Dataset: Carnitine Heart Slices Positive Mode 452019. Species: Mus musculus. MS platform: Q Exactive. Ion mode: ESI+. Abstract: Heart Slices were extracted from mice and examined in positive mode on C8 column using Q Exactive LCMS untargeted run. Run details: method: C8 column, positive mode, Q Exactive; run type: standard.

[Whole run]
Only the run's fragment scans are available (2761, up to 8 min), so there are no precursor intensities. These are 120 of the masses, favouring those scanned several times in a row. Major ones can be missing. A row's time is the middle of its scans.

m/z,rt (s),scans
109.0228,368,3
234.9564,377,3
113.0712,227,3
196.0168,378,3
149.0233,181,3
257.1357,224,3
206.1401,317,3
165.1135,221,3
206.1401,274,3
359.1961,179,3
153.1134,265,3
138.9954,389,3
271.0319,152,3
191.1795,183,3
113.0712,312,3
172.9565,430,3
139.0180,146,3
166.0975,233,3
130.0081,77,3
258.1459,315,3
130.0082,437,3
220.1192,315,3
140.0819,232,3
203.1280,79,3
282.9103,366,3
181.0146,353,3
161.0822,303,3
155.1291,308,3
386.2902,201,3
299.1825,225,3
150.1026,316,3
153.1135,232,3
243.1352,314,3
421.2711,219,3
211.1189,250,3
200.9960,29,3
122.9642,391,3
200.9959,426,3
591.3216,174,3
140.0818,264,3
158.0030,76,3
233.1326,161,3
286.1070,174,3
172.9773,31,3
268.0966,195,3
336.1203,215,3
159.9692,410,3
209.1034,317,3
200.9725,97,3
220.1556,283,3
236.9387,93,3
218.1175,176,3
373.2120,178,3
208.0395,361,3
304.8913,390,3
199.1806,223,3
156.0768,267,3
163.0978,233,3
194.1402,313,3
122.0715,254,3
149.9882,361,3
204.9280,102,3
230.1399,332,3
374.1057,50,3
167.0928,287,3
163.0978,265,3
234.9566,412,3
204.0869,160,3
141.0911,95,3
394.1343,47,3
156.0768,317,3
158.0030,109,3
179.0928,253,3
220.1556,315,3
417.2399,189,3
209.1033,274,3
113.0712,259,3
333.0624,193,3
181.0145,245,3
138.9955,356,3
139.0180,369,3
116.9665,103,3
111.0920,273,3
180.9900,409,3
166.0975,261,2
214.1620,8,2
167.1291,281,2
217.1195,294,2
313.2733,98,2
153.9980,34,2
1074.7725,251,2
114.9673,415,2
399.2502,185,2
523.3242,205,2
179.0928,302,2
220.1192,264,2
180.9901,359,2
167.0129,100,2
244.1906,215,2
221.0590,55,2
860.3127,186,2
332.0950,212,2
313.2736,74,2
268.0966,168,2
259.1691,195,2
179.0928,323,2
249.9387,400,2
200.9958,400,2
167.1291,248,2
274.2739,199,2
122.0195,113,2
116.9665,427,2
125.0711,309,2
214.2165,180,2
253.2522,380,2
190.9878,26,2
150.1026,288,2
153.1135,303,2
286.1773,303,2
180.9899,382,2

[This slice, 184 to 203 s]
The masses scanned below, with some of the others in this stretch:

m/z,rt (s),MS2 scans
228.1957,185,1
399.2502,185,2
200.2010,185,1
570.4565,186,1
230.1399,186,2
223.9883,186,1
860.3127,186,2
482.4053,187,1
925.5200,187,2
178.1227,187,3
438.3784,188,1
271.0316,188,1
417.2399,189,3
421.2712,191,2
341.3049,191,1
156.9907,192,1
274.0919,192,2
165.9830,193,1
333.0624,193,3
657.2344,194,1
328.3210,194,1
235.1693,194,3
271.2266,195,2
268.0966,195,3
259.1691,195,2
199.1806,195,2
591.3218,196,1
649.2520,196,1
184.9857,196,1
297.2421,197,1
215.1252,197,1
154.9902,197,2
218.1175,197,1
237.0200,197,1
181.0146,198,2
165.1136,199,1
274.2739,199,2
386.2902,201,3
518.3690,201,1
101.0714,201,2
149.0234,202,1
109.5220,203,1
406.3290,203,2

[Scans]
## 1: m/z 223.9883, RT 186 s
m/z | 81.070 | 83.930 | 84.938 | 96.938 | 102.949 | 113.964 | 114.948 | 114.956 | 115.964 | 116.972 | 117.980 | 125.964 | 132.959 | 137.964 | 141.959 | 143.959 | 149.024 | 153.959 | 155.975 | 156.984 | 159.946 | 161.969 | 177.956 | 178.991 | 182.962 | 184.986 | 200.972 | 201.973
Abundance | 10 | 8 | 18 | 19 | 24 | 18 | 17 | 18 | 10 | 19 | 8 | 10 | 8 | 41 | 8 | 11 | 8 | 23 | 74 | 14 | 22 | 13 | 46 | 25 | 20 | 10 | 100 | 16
Likely inorganic or metal-containing ion. (p = 0.80)

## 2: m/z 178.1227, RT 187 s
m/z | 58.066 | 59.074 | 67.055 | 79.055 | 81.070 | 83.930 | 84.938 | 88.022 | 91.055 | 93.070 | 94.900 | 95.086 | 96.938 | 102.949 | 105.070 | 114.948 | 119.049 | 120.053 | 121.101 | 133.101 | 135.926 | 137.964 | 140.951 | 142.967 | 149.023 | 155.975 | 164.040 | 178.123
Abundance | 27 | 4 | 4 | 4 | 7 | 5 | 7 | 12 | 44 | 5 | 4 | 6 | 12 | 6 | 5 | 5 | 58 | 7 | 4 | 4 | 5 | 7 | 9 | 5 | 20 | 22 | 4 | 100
C11H16NO+; most likely C11H15NO as [M+H]+. No structure assigned. (p = 0.84).
Peaks:
m/z 58.066 C3H8N+
m/z 67.055 C5H7+
m/z 79.055 C6H7+ (C5H9NO lost)
m/z 81.070 C6H9+ (C5H7NO lost)
m/z 91.055 C7H7+ (C4H9NO lost)
m/z 93.070 C7H9+ (C4H7NO lost)
m/z 95.086 C7H11+ (C4H5NO lost)
m/z 105.070 C8H9+ (C3H7NO lost)
m/z 119.049 C8H7O+ (C3H9N lost)
m/z 121.101 C9H13+ (C2H3NO lost)
m/z 133.101 C10H13+ (CH3NO lost)
m/z 178.123 C11H16NO+ (precursor)

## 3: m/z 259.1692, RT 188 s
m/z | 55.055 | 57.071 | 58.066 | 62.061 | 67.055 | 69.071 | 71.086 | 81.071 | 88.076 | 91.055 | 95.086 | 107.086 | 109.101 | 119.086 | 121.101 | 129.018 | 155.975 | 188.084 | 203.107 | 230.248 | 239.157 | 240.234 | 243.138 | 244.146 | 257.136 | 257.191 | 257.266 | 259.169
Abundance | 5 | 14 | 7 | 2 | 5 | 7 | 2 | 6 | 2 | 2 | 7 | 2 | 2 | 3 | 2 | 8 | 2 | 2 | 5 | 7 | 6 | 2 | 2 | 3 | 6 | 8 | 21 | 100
C17H23O2+; most likely C17H22O2 as [M+H]+. No structure assigned.

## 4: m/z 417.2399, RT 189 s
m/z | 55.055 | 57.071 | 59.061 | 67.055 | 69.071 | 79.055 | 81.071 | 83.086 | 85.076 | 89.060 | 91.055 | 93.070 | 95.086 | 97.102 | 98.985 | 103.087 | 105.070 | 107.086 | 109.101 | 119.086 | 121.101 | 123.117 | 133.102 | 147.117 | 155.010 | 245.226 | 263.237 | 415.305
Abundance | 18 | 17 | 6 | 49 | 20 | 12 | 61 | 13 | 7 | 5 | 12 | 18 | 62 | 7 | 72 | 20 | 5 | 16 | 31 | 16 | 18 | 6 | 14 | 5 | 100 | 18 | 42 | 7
Best ion formula, uncertain: C21H38O6P+. (p = 0.64).
Chance of each structure for C21H37O6P [M+H]+:
CPA(18:2(9Z,12Z)/0:0), CCCCCC=CCC=CCCCCCCCC(=O)OCC1COP(=O)(O)O1 (43%)
other (57%)
Peaks:
m/z 55.055 C4H7+
m/z 57.071 C4H9+
m/z 67.055 C5H7+
m/z 69.071 C5H9+
m/z 79.055 C6H7+
m/z 81.071 C6H9+
m/z 83.086 C6H11+
m/z 91.055 C7H7+
m/z 93.070 C7H9+
m/z 95.086 C7H11+
m/z 97.102 C7H13+
m/z 98.985 H4O4P+
m/z 105.070 C8H9+
m/z 107.086 C8H11+
m/z 109.101 C8H13+
m/z 119.086 C9H11+
m/z 121.101 C9H13+
m/z 123.117 C9H15+
m/z 133.102 C10H13+
m/z 147.117 C11H15+
m/z 155.010 C3H8O5P+
m/z 245.226 C18H29+
m/z 263.237 C18H31O+

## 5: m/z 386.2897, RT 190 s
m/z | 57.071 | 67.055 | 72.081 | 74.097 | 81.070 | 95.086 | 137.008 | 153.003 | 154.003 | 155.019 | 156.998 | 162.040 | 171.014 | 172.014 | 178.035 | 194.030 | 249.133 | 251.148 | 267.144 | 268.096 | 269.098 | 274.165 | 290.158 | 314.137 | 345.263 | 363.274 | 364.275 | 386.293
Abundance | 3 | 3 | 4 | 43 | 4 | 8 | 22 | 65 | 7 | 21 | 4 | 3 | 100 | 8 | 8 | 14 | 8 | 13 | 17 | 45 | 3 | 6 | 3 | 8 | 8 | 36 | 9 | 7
Best ion formula, uncertain: C21H40NO5+. This spectrum alone may not be enough to confirm it. Much of the strong signal is not assigned to this ion.

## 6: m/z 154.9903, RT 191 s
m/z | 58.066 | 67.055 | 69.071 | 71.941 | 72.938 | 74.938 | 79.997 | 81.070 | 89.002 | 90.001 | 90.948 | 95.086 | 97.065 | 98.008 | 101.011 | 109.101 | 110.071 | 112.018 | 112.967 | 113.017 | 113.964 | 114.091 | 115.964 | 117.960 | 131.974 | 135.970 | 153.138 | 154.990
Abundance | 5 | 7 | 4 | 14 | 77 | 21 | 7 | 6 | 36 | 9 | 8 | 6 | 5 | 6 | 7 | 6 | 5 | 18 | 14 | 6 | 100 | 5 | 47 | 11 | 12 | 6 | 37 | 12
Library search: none. No formula scored well.

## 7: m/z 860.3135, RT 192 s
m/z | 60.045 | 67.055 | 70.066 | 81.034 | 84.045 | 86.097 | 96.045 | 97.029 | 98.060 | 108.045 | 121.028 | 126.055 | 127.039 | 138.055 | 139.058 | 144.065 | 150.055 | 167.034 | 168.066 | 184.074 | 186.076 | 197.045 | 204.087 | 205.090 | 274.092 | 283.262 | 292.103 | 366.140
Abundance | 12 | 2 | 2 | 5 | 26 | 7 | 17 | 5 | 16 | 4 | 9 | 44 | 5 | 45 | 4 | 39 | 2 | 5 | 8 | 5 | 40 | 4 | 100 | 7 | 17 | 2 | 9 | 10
Tentatively CC(=O)NC1C(OCC2OC(O)C(NC(C)=O)C(OC3OC(COC4(C(=O)O)CC(O)C(NC(C)=O)C(C(O)C(O)CO)O4)C(O)C(O)C3O)C2O)OC(CO)C(O)C1O or a related isomer (C33H55N3O24, [M+H-H2O]+). (p = 0.51).
Peaks:
m/z 60.045 C2H6NO+
m/z 81.034 C5H5O+
m/z 84.045 C4H6NO+
m/z 86.097 C5H12N+
m/z 96.045 C5H6NO+
m/z 97.029 C5H5O2+
m/z 98.060 C5H8NO+
m/z 108.045 C6H6NO+
m/z 121.028 C7H5O2+
m/z 126.055 C6H8NO2+
m/z 127.039 C6H7O3+
m/z 138.055 C7H8NO2+
m/z 144.065 C6H10NO3+
m/z 167.034 C8H7O4+
m/z 168.066 C8H10NO3+
m/z 186.076 C8H12NO4+
m/z 197.045 C9H9O5+
m/z 204.087 C8H14NO5+
m/z 274.092 C11H16NO7+
m/z 292.103 C11H18NO8+
m/z 366.140 C14H24NO10+

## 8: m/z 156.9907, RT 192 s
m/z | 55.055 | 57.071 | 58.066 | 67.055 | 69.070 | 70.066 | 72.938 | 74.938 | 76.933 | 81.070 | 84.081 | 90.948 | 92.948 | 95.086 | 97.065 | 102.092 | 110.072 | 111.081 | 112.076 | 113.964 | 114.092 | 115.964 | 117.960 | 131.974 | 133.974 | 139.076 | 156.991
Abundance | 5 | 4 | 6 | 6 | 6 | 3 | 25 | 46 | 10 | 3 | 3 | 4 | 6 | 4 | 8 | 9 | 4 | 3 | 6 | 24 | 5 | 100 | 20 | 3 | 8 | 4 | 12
Likely inorganic or metal-containing ion. This scan alone may not settle the call. (p = 0.78)

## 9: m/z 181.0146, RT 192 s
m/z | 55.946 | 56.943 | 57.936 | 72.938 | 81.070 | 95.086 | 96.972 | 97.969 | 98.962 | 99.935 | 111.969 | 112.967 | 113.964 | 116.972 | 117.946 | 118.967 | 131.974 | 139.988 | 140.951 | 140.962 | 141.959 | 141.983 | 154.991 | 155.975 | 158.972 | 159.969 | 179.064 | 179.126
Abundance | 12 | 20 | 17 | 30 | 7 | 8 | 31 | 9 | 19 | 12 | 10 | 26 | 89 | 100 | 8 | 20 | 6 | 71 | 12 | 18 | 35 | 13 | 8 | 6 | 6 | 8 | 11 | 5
Likely inorganic or metal-containing ion. (p = 0.80)

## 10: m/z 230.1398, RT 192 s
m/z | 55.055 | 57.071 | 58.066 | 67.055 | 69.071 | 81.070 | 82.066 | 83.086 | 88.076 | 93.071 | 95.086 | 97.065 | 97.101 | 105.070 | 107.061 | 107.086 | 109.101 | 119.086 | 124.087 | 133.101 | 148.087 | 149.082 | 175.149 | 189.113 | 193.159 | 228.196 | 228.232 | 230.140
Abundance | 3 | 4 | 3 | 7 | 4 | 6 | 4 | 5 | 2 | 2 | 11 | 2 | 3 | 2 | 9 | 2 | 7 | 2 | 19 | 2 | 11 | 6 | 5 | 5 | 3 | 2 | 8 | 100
Best ion formula, uncertain: C12H16N5+. (p = 0.60).
Peaks:
m/z 55.055 C4H7+
m/z 57.071 C4H9+
m/z 58.066 C3H8N+
m/z 67.055 C5H7+
m/z 69.071 C5H9+
m/z 81.070 C6H9+
m/z 82.066 C5H8N+
m/z 83.086 C6H11+
m/z 93.071 C7H9+
m/z 95.086 C7H11+
m/z 97.101 C7H13+
m/z 105.070 C8H9+
m/z 107.061 C6H7N2+
m/z 107.086 C8H11+
m/z 109.101 C8H13+
m/z 119.086 C9H11+
m/z 124.087 C6H10N3+
m/z 148.087 C8H10N3+ (C4H6N2 lost)
m/z 149.082 C7H9N4+ (C5H7N lost)
m/z 189.113 C10H13N4+ (C2H3N lost)
m/z 230.140 C12H16N5+ (precursor)

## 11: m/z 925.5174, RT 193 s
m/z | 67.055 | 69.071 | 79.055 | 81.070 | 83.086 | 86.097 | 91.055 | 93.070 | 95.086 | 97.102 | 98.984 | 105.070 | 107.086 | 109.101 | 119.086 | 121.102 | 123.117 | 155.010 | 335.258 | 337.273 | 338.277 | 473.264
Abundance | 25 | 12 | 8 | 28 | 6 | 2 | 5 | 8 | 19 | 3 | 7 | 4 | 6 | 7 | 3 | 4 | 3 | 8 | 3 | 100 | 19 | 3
Best ion formula, uncertain: C45H83O15P2+. (p = 0.69).
Peaks:
m/z 67.055 C5H7+
m/z 69.071 C5H9+
m/z 79.055 C6H7+
m/z 81.070 C6H9+
m/z 83.086 C6H11+
m/z 91.055 C7H7+
m/z 93.070 C7H9+
m/z 95.086 C7H11+
m/z 98.984 H4O4P+
m/z 107.086 C8H11+
m/z 109.101 C8H13+
m/z 155.010 C3H8O5P+
m/z 337.273 C21H37O3+

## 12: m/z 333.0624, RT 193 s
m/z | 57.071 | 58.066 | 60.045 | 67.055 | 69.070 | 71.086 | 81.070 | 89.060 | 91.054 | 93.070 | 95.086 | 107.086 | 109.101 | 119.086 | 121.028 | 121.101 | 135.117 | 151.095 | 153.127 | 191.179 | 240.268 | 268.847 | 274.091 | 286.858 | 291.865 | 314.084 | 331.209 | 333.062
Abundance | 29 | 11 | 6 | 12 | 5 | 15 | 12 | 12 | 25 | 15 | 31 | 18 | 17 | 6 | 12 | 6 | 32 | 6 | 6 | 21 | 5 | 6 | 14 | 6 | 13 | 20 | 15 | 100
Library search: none. No formula scored well. By mass alone: 135.117 C10H15+, 121.101 C9H13+, 119.086 C9H11+, 109.101 C8H13+, 107.086 C8H11+, 95.086 C7H11+, 93.070 C7H9+, 91.054 C7H7+, 89.060 C4H9O2+, 81.070 C6H9+, 71.086 C5H11+, 69.070 C5H9+, 67.055 C5H7+.

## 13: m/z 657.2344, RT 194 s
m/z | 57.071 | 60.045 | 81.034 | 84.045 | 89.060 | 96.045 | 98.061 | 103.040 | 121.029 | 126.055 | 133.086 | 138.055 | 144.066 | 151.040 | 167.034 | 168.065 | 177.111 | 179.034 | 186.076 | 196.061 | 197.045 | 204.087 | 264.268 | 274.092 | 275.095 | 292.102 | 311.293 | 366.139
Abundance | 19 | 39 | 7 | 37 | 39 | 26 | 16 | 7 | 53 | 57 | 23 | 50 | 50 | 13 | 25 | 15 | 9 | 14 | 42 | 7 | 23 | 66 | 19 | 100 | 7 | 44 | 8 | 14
Composition C25H41N2O18+; not identified further. (p = 1.00).
Peaks:
m/z 57.071 C4H9+
m/z 60.045 C2H6NO+
m/z 81.034 C5H5O+
m/z 84.045 C4H6NO+
m/z 89.060 C4H9O2+
m/z 96.045 C5H6NO+
m/z 98.061 C5H8NO+
m/z 103.040 C4H7O3+
m/z 121.029 C7H5O2+
m/z 126.055 C6H8NO2+
m/z 133.086 C6H13O3+
m/z 138.055 C7H8NO2+
m/z 144.066 C6H10NO3+
m/z 151.040 C8H7O3+
m/z 167.034 C8H7O4+
m/z 168.065 C8H10NO3+
m/z 177.111 C8H17O4+
m/z 179.034 C9H7O4+
m/z 186.076 C8H12NO4+
m/z 196.061 C9H10NO4+
m/z 197.045 C9H9O5+
m/z 204.087 C8H14NO5+
m/z 264.268 C18H34N+
m/z 274.092 C11H16NO7+
m/z 366.139 C14H24NO10+

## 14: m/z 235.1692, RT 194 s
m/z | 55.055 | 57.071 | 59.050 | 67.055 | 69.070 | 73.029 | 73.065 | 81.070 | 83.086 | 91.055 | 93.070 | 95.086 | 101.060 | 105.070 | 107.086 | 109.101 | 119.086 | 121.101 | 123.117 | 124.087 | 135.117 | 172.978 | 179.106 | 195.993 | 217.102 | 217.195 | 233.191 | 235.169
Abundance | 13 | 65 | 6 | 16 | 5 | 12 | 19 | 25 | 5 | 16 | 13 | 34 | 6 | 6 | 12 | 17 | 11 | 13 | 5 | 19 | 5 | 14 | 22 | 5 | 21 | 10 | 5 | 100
C15H23O2+; most likely C15H22O2 as [M+H]+. No structure assigned. (p = 0.82).
Peaks:
m/z 55.055 C4H7+
m/z 57.071 C4H9+
m/z 59.050 C3H7O+
m/z 67.055 C5H7+
m/z 69.070 C5H9+
m/z 73.029 C3H5O2+
m/z 73.065 C4H9O+
m/z 81.070 C6H9+
m/z 83.086 C6H11+
m/z 91.055 C7H7+
m/z 93.070 C7H9+
m/z 95.086 C7H11+
m/z 101.060 C5H9O2+
m/z 105.070 C8H9+
m/z 107.086 C8H11+
m/z 109.101 C8H13+
m/z 119.086 C9H11+
m/z 121.101 C9H13+
m/z 123.117 C9H15+
m/z 135.117 C10H15+
m/z 179.106 C11H15O2+ (C4H8 lost)
m/z 235.169 C15H23O2+ (precursor)

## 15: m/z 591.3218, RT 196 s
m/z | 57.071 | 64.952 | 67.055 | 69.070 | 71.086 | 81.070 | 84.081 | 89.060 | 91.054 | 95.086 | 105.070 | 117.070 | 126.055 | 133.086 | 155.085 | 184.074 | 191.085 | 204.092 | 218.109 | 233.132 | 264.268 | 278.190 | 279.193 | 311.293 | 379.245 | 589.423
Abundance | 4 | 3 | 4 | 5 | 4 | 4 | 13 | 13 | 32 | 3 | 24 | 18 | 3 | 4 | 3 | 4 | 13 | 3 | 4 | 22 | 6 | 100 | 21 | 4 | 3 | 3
Best ion formula, uncertain: C38H43N2O4+. (p = 0.71).
Peaks:
m/z 57.071 C4H9+
m/z 67.055 C5H7+
m/z 69.070 C5H9+
m/z 71.086 C5H11+
m/z 84.081 C5H10N+
m/z 91.054 C7H7+
m/z 105.070 C8H9+
m/z 117.070 C9H9+
m/z 191.085 C15H11+
m/z 278.190 C20H24N+

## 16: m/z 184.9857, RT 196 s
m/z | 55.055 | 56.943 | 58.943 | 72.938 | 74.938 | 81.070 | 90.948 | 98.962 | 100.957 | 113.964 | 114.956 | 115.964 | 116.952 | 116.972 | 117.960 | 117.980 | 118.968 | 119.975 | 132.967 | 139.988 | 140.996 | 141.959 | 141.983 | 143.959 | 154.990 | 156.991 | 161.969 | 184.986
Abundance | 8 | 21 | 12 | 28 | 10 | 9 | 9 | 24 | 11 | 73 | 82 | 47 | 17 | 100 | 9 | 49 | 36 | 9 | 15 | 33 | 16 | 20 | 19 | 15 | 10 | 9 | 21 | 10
Likely inorganic or metal-containing ion. (p = 0.80)

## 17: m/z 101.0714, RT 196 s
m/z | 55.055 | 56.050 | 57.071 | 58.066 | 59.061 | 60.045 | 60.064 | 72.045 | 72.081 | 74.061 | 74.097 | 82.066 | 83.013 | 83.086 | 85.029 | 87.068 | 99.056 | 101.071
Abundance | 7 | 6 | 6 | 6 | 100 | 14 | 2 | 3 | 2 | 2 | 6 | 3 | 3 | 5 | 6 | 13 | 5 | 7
C4H9N2O+; most likely C4H8N2O as [M+H]+. No structure assigned. (p = 0.81).
Peaks:
m/z 56.050 C3H6N+ (CH3NO lost)
m/z 58.066 C3H8N+ (HNCO lost)
m/z 59.061 C2H7N2+ (C2H2O lost)
m/z 60.045 C2H6NO+ (C2H3N lost)
m/z 101.071 C4H9N2O+ (precursor)

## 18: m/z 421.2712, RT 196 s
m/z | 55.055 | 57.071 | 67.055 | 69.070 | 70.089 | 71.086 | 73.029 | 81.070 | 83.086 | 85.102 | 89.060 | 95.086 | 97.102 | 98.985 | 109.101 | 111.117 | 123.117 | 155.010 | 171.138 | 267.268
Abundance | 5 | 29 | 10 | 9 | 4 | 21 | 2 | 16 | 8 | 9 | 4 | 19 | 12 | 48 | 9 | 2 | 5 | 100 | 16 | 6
Best ion formula, uncertain: C21H42O6P+. (p = 0.74).
Chance of each structure for C21H41O6P [M+H]+:
CPA(18:0/0:0), CCCCCCCCCCCCCCCCCC(=O)OCC1COP(=O)(O)O1 (41%)
other (59%)
Peaks:
m/z 55.055 C4H7+
m/z 57.071 C4H9+
m/z 67.055 C5H7+
m/z 69.070 C5H9+
m/z 71.086 C5H11+
m/z 81.070 C6H9+
m/z 83.086 C6H11+
m/z 85.102 C6H13+
m/z 95.086 C7H11+
m/z 97.102 C7H13+
m/z 98.985 H4O4P+
m/z 109.101 C8H13+
m/z 123.117 C9H15+
m/z 155.010 C3H8O5P+
m/z 171.138 C10H19O2+

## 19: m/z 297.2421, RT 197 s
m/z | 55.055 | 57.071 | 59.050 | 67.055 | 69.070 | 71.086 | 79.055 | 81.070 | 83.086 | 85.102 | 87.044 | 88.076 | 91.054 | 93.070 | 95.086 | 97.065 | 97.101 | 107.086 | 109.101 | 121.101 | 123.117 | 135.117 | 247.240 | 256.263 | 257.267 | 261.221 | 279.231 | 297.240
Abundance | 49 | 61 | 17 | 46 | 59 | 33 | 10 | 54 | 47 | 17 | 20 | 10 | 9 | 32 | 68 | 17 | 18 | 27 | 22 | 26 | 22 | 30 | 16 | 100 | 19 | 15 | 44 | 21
Composition C18H33O3+; not identified further. (p = 1.00).
Peaks:
m/z 55.055 C4H7+
m/z 57.071 C4H9+
m/z 59.050 C3H7O+
m/z 67.055 C5H7+
m/z 69.070 C5H9+
m/z 71.086 C5H11+
m/z 79.055 C6H7+
m/z 81.070 C6H9+
m/z 83.086 C6H11+
m/z 85.102 C6H13+
m/z 87.044 C4H7O2+
m/z 91.054 C7H7+
m/z 93.070 C7H9+
m/z 95.086 C7H11+
m/z 97.065 C6H9O+
m/z 97.101 C7H13+
m/z 107.086 C8H11+
m/z 109.101 C8H13+
m/z 121.101 C9H13+
m/z 123.117 C9H15+
m/z 135.117 C10H15+
m/z 261.221 C18H29O+ (2 H2O lost)
m/z 297.240 C18H33O3+ (precursor)

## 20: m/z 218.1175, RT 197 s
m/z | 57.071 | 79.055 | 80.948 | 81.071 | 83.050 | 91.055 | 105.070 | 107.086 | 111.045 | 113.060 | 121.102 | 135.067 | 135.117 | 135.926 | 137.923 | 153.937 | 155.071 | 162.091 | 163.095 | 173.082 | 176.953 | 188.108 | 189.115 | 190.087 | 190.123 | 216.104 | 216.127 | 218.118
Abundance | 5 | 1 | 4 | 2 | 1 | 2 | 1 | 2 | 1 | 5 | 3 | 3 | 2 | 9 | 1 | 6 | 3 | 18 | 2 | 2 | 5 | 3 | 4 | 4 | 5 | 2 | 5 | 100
C13H16NO2+; most likely C13H15NO2 as [M+H]+. No structure assigned. (p = 0.79).
Chance of each structure for C13H15NO2 [M+H]+:
O=Cc1cc2c3c(c1O)CCCN3CCC2 (12%)
other (88%)
Peaks:
m/z 57.071 C4H9+
m/z 79.055 C6H7+
m/z 81.071 C6H9+
m/z 83.050 C5H7O+
m/z 91.055 C7H7+
m/z 105.070 C8H9+
m/z 107.086 C8H11+
m/z 111.045 C6H7O2+
m/z 113.060 C6H9O2+
m/z 121.102 C9H13+ (C4H3NO2 lost)
m/z 135.117 C10H15+ (C3HNO2 lost)
m/z 162.091 C10H12NO+ (C3H4O lost)
m/z 188.108 C12H14NO+ (CH2O lost)
m/z 189.115 C12H15NO+•
m/z 190.087 C11H12NO2+ (C2H4 lost)
m/z 190.123 C12H16NO+ (CO lost)
m/z 218.118 C13H16NO2+ (precursor)

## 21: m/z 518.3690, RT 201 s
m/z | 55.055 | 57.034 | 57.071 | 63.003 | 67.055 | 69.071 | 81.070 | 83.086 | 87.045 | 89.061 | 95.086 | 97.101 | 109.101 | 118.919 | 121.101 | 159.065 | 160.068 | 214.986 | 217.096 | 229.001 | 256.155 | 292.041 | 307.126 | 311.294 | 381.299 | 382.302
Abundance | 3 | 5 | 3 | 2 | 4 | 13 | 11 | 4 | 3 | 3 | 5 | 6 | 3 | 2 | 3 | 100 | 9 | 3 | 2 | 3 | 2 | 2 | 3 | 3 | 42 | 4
C27H52NO8+; most likely C27H48O8 as [M+NH4]+. No structure assigned. (p = 0.95).
Chance of each structure for C27H48O8 [M+NH4]+:
2,3-diacetyloxypropyl 12-acetyloxyoctadecanoate, CCCCCCC(CCCCCCCCCCC(=O)OCC(COC(C)=O)OC(C)=O)OC(C)=O (45%)
1,3-diacetyloxypropan-2-yl 12-acetyloxyoctadecanoate, CCCCCCC(CCCCCCCCCCC(=O)OC(COC(C)=O)COC(C)=O)OC(C)=O (7%)
CCCCCCCC(CCCCCCCCCC(=O)OCC(COC(C)=O)OC(C)=O)OC(C)=O (6%)
2,3-diacetyloxypropyl 9-acetyloxyoctadecanoate, CCCCCCCCCC(CCCCCCCC(=O)OCC(COC(C)=O)OC(C)=O)OC(C)=O (4%)
1,3-diacetyloxypropan-2-yl 10-acetyloxyoctadecanoate, CCCCCCCCC(CCCCCCCCC(=O)OC(COC(C)=O)COC(C)=O)OC(C)=O (3%)
other (35%)
Peaks:
m/z 57.034 C3H5O+
m/z 67.055 C5H7+
m/z 69.071 C5H9+
m/z 81.070 C6H9+
m/z 83.086 C6H11+
m/z 95.086 C7H11+
m/z 97.101 C7H13+
m/z 159.065 C7H11O4+

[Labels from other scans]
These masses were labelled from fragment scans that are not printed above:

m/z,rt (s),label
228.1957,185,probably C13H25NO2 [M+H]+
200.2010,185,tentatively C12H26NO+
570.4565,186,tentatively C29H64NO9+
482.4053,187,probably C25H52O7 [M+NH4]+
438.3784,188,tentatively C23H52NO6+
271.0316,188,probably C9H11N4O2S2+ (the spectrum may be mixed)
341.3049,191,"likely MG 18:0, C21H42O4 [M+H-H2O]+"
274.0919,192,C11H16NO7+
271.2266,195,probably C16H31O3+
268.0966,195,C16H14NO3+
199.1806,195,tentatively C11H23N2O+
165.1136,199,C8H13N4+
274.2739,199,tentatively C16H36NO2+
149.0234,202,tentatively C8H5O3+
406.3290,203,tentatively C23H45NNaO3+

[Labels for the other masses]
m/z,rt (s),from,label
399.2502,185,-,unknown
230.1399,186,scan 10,tentatively C12H16N5+
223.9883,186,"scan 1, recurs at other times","probably an inorganic or metal-containing ion (perhaps background, or a peak's tail)"
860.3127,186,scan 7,"tentatively CC(=O)NC1C(OCC2OC(O)C(NC(C)=O)C(OC3OC(COC4(C(=O)O)CC(O)C(NC(C)=O)C(C(O)C(O)CO)O4)C(O)C(O)C3O)C2O)OC(CO)C(O)C1O or an isomer, C33H55N3O24 [M+H-H2O]+"
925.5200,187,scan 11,tentatively C45H83O15P2+
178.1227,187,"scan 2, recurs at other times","probably C11H15NO [M+H]+ (perhaps background, or a peak's tail)"
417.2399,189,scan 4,tentatively C21H38O6P+
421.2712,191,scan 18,tentatively C21H42O6P+
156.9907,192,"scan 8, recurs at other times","probably an inorganic or metal-containing ion (perhaps background, or a peak's tail)"
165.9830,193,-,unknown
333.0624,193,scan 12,unknown
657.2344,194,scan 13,C25H41N2O18+
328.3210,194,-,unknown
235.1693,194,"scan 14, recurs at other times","probably C15H22O2 [M+H]+ (perhaps background, or a peak's tail)"
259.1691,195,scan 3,probably C17H22O2 [M+H]+
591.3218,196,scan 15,tentatively C38H43N2O4+
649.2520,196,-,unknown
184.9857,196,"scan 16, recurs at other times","probably an inorganic or metal-containing ion (perhaps background, or a peak's tail)"
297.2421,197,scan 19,C18H33O3+
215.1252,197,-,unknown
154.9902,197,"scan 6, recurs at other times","unknown (perhaps background, or a peak's tail)"
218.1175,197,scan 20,probably C13H15NO2 [M+H]+
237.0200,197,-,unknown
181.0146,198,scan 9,probably an inorganic or metal-containing ion
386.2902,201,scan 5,tentatively C21H40NO5+ (the spectrum may be mixed)
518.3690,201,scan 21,probably C27H48O8 [M+NH4]+
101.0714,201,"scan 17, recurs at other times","probably C4H8N2O [M+H]+ (perhaps background, or a peak's tail)"
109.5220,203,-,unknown